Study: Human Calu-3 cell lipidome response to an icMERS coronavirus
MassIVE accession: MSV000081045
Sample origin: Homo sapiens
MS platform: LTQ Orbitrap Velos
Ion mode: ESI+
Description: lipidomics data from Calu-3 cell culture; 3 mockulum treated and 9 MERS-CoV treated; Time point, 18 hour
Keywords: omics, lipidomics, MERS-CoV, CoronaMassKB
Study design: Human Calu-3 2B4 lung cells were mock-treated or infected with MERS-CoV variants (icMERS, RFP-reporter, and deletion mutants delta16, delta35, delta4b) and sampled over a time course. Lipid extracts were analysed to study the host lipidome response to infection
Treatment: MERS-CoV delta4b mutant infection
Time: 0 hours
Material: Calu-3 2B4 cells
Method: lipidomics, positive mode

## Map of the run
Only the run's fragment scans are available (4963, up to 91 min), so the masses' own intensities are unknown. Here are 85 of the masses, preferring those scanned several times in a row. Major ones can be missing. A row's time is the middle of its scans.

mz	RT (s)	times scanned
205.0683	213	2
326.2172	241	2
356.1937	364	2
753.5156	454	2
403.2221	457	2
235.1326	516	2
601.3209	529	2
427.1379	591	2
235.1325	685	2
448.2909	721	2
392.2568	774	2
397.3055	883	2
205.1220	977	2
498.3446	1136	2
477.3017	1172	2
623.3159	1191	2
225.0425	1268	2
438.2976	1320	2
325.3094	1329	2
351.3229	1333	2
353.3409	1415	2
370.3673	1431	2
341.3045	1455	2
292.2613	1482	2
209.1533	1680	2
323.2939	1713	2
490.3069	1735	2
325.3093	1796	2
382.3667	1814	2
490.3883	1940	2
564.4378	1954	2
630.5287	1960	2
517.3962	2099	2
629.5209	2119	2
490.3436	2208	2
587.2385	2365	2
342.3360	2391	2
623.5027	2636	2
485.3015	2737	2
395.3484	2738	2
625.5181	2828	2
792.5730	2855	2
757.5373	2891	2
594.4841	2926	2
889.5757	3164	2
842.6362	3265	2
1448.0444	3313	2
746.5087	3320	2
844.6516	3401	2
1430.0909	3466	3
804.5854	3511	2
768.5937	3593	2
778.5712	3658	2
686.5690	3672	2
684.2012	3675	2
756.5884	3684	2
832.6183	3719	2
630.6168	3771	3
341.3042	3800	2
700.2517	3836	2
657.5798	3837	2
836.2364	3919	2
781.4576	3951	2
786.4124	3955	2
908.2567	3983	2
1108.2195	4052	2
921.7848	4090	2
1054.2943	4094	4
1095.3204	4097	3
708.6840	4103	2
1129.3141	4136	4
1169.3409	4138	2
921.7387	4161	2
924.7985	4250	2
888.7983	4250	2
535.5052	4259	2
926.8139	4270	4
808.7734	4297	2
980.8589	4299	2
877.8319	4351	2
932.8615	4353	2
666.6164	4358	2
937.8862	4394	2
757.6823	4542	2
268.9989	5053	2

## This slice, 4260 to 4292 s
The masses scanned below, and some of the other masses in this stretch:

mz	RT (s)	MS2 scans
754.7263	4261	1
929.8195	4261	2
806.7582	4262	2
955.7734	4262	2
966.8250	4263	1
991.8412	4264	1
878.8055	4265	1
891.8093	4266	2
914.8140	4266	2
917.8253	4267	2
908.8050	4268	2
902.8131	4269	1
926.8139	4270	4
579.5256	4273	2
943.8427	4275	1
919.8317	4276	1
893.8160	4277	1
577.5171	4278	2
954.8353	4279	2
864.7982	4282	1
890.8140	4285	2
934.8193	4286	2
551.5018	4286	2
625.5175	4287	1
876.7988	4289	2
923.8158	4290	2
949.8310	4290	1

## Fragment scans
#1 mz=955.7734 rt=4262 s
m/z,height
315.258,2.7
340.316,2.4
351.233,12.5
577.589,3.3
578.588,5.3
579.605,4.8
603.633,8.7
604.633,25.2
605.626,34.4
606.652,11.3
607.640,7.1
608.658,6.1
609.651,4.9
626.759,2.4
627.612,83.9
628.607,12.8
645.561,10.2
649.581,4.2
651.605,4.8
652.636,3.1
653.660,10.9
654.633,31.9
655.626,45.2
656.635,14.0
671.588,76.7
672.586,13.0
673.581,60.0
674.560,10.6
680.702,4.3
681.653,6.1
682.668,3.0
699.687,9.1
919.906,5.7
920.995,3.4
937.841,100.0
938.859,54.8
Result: Ion formula probably C63H103O6+.

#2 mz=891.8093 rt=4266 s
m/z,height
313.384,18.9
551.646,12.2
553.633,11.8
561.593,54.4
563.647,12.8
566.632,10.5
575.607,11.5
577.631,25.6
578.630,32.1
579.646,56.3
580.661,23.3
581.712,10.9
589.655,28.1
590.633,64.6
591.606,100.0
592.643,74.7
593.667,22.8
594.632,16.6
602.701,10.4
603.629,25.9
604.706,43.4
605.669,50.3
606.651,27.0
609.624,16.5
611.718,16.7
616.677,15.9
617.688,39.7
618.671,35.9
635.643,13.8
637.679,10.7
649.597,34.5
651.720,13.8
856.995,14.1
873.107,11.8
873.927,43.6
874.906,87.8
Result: Ion formula probably C55H107N2O6+. This ion alone may not settle the call.

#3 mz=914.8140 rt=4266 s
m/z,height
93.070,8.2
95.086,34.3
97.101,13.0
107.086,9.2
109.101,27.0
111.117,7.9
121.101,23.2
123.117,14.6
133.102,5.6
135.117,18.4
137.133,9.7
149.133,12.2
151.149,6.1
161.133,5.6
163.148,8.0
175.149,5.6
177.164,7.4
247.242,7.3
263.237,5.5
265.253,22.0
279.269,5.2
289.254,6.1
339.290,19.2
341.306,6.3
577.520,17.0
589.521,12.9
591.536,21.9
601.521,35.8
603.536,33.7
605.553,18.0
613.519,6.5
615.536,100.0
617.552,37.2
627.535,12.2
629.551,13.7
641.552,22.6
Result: Level 3: TG 55:4 | C58H104O6 | [M+NH4]+.
Peak assignments:
  m/z 641.552 C42H73O4+
  m/z 629.551 C41H73O4+
  m/z 627.535 C41H71O4+
  m/z 617.552 C40H73O4+
  m/z 615.536 C40H71O4+
  m/z 613.519 C40H69O4+
  m/z 605.553 C39H73O4+
  m/z 603.536 C39H71O4+
  m/z 601.521 C39H69O4+
  m/z 591.536 C38H71O4+
  m/z 589.521 C38H69O4+
  m/z 577.520 C37H69O4+
  m/z 341.306 C21H41O3+
  m/z 339.290 C21H39O3+
  m/z 289.254 C20H33O+
  m/z 279.269 C19H35O+
  m/z 265.253 C18H33O+
  m/z 263.237 C18H31O+
  m/z 247.242 C18H31+
  m/z 177.164 C13H21+
  m/z 175.149 C13H19+
  m/z 163.148 C12H19+
  m/z 161.133 C12H17+
  m/z 151.149 C11H19+
  m/z 149.133 C11H17+
  m/z 137.133 C10H17+
  m/z 135.117 C10H15+
  m/z 133.102 C10H13+
  m/z 123.117 C9H15+
  m/z 121.101 C9H13+
  m/z 111.117 C8H15+
  m/z 109.101 C8H13+
  m/z 107.086 C8H11+
  m/z 97.101 C7H13+
  m/z 95.086 C7H11+
  m/z 93.070 C7H9+

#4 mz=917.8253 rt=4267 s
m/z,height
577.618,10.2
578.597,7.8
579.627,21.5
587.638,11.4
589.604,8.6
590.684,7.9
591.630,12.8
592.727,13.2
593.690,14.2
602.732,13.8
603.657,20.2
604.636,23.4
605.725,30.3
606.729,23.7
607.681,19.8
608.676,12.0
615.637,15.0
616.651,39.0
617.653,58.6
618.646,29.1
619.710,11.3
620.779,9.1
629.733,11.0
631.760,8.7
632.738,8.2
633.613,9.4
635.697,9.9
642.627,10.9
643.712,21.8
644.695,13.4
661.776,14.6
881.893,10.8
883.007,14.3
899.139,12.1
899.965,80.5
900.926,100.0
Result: Ion formula probably C57H109N2O6+. This scan alone may not settle the call.

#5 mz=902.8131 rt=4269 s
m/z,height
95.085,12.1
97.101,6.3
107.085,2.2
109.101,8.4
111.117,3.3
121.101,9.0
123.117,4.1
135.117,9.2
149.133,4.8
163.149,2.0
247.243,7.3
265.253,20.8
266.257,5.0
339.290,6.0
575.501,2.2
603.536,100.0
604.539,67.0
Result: triacylglycerol; TG 54:3; C57H104O6; [M+NH4]+.
Peak assignments:
  m/z 603.536 C39H71O4+
  m/z 339.290 C21H39O3+
  m/z 265.253 C18H33O+
  m/z 247.243 C18H31+
  m/z 149.133 C11H17+
  m/z 135.117 C10H15+
  m/z 123.117 C9H15+
  m/z 121.101 C9H13+
  m/z 109.101 C8H13+
  m/z 97.101 C7H13+
  m/z 95.085 C7H11+

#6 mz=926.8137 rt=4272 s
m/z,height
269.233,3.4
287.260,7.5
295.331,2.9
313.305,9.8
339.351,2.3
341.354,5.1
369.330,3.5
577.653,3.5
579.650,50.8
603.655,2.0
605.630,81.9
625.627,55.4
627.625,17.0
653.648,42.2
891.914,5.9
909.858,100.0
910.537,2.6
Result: Ion formula probably C59H108NO6+.

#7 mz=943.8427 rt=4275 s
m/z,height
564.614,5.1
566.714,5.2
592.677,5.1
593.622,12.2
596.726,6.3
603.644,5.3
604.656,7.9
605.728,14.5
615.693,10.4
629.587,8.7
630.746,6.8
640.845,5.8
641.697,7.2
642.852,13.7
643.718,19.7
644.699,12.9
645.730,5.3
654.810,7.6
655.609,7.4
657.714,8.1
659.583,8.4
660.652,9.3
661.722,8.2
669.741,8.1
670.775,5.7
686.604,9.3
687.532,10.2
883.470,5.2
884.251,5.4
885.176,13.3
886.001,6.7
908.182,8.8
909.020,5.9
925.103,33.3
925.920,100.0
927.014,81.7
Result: Ion formula probably C59H111N2O6+. This ion alone may not settle the call. Some main peaks are unassigned, so the spectrum may be mixed.

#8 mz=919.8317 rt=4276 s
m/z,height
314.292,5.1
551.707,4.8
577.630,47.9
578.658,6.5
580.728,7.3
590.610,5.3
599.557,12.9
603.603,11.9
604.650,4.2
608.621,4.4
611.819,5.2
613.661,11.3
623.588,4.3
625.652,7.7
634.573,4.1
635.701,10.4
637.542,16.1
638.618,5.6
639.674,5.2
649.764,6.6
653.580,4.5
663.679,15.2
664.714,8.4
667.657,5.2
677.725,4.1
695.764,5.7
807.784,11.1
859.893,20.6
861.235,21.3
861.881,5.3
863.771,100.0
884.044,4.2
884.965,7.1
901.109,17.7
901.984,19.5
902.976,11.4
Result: Ion formula probably C57H109N2O6+. The selected precursor is its M+2 isotope peak. Confidence 0.57.

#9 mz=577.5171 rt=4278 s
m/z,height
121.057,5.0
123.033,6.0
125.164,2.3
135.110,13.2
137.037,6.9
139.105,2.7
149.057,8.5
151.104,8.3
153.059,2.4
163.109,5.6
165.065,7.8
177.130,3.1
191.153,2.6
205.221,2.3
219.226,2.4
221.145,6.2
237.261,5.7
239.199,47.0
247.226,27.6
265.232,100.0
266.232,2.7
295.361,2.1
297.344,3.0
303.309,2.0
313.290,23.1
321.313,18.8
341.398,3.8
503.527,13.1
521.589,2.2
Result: Ion formula C37H69O4+; adduct and structure open. This scan alone may not settle the call.

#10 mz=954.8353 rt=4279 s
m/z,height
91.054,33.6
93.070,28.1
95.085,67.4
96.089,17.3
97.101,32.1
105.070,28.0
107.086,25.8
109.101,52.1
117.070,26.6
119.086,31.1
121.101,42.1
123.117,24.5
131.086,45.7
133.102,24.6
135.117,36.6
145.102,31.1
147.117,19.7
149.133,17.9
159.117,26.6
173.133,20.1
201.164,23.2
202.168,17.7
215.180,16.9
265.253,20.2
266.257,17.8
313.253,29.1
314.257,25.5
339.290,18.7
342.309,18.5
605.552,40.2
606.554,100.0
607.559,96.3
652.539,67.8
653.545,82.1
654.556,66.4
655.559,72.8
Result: Ion formula probably C61H110NO6+. The selected precursor is its M+2 isotope peak. Confidence 0.84.

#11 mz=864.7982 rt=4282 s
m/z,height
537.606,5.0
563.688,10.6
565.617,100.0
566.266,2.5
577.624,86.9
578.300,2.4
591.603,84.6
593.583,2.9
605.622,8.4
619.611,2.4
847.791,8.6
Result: Ion formula probably C54H106NO6+. This scan alone may not settle the call.

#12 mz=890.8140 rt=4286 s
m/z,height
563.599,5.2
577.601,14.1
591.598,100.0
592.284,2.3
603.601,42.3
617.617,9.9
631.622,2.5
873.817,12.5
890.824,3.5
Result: Ion formula probably C56H108NO6+. This scan alone may not settle the call. Confidence 0.78.
Peak assignments:
  m/z 890.824 C56H108NO6+ precursor
  m/z 873.817 C56H107NO5+•

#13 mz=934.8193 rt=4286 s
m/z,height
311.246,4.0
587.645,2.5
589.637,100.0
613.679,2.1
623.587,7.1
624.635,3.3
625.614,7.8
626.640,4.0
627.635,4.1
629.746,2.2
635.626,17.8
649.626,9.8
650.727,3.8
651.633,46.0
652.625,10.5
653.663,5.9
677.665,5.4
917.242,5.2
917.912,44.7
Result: Ion formula probably C61H108NO5+. This scan alone may not settle the call.

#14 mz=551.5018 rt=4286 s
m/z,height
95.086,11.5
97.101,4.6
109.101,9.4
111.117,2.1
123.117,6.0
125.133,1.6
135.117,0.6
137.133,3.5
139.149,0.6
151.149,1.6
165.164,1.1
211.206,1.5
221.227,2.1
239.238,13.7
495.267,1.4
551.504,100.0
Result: Ion formula C35H67O4+; adduct and structure open. Confidence 1.00. Likely class: Glycerolipids.
Peak assignments:
  m/z 551.504 C35H67O4+ precursor
  m/z 239.238 C16H31O+
  m/z 221.227 C16H29+
  m/z 211.206 C14H27O+
  m/z 165.164 C12H21+
  m/z 151.149 C11H19+
  m/z 139.149 C10H19+
  m/z 137.133 C10H17+
  m/z 135.117 C10H15+
  m/z 125.133 C9H17+
  m/z 123.117 C9H15+
  m/z 111.117 C8H15+
  m/z 109.101 C8H13+
  m/z 97.101 C7H13+
  m/z 95.086 C7H11+

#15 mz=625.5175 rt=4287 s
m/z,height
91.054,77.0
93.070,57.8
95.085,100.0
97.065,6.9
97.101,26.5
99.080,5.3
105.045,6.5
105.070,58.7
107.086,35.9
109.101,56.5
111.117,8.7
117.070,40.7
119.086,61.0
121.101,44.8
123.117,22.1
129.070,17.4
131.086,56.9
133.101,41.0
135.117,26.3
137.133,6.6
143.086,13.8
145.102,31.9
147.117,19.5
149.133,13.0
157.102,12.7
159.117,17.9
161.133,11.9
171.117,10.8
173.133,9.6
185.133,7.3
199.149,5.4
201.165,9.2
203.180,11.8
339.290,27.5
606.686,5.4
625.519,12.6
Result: Ion formula C41H69O4+; adduct and structure open. Confidence 0.98. Likely class: Glycerolipids.
Peak assignments:
  m/z 625.519 C41H69O4+ precursor
  m/z 339.290 C21H39O3+
  m/z 203.180 C15H23+
  m/z 201.165 C15H21+
  m/z 199.149 C15H19+
  m/z 185.133 C14H17+
  m/z 173.133 C13H17+
  m/z 171.117 C13H15+
  m/z 161.133 C12H17+
  m/z 159.117 C12H15+
  m/z 157.102 C12H13+
  m/z 149.133 C11H17+
  m/z 147.117 C11H15+
  m/z 145.102 C11H13+
  m/z 143.086 C11H11+
  m/z 137.133 C10H17+
  m/z 135.117 C10H15+
  m/z 133.101 C10H13+
  m/z 131.086 C10H11+
  m/z 129.070 C10H9+
  m/z 123.117 C9H15+
  m/z 121.101 C9H13+
  m/z 119.086 C9H11+
  m/z 117.070 C9H9+
  m/z 111.117 C8H15+
  m/z 109.101 C8H13+
  m/z 107.086 C8H11+
  m/z 105.070 C8H9+
  m/z 99.080 C6H11O+
  m/z 97.101 C7H13+
  m/z 97.065 C6H9O+
  m/z 95.085 C7H11+
  m/z 93.070 C7H9+
  m/z 91.054 C7H7+

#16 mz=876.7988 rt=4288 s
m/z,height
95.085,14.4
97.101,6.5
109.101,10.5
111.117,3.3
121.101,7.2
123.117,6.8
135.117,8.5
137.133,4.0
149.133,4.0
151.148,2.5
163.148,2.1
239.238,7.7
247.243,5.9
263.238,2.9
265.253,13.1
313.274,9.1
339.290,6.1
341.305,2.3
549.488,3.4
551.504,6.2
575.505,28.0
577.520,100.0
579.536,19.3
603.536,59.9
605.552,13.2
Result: triacylglycerol; TG 52:2; C55H102O6; [M+NH4]+.
Peak assignments:
  m/z 605.552 C39H73O4+
  m/z 603.536 C39H71O4+
  m/z 579.536 C37H71O4+
  m/z 577.520 C37H69O4+
  m/z 575.505 C37H67O4+
  m/z 551.504 C35H67O4+
  m/z 339.290 C21H39O3+
  m/z 313.274 C19H37O3+
  m/z 265.253 C18H33O+
  m/z 247.243 C18H31+
  m/z 239.238 C16H31O+
  m/z 149.133 C11H17+
  m/z 137.133 C10H17+
  m/z 135.117 C10H15+
  m/z 123.117 C9H15+
  m/z 121.101 C9H13+
  m/z 109.101 C8H13+
  m/z 97.101 C7H13+
  m/z 95.085 C7H11+

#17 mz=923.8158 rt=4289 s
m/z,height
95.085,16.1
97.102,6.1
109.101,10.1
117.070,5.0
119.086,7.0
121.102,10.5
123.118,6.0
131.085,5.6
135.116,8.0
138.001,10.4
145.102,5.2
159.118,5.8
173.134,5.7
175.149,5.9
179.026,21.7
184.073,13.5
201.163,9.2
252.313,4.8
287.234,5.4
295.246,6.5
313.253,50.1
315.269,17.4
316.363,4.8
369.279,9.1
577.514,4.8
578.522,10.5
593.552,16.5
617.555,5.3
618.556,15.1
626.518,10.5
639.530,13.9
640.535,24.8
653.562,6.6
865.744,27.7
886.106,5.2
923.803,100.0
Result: Fragments with one fitting formula: 159.118 C12H15+, 145.102 C11H13+, 135.116 C10H15+, 131.085 C10H11+, 121.102 C9H13+, 119.086 C9H11+, 117.070 C9H9+, 109.101 C8H13+, 97.102 C7H13+, 95.085 C7H11+.

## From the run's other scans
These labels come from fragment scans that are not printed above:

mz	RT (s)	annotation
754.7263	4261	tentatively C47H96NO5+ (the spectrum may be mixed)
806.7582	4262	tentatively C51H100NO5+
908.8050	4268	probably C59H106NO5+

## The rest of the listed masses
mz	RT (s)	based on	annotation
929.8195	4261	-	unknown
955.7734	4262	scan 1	tentatively C63H103O6+
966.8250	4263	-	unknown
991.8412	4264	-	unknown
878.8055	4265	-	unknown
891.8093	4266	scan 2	tentatively C55H107N2O6+
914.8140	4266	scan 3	TG 55:4, C58H104O6 [M+NH4]+
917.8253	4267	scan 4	tentatively C57H109N2O6+
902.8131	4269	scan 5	TG 54:3, C57H104O6 [M+NH4]+
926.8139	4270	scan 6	tentatively C59H108NO6+
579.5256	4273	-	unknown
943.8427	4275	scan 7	tentatively C59H111N2O6+ (the spectrum may be mixed)
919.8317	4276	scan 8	perhaps an isotope peak of C57H109N2O6+
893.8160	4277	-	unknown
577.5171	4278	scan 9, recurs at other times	probably C37H69O4+ (perhaps background, or a peak's tail)
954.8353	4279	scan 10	perhaps an isotope peak of C61H110NO6+
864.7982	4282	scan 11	tentatively C54H106NO6+
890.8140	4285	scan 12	tentatively C56H108NO6+
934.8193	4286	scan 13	tentatively C61H108NO5+
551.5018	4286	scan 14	C35H67O4+
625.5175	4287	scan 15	C41H69O4+
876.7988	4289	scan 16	TG 52:2, C55H102O6 [M+NH4]+
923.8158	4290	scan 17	unknown
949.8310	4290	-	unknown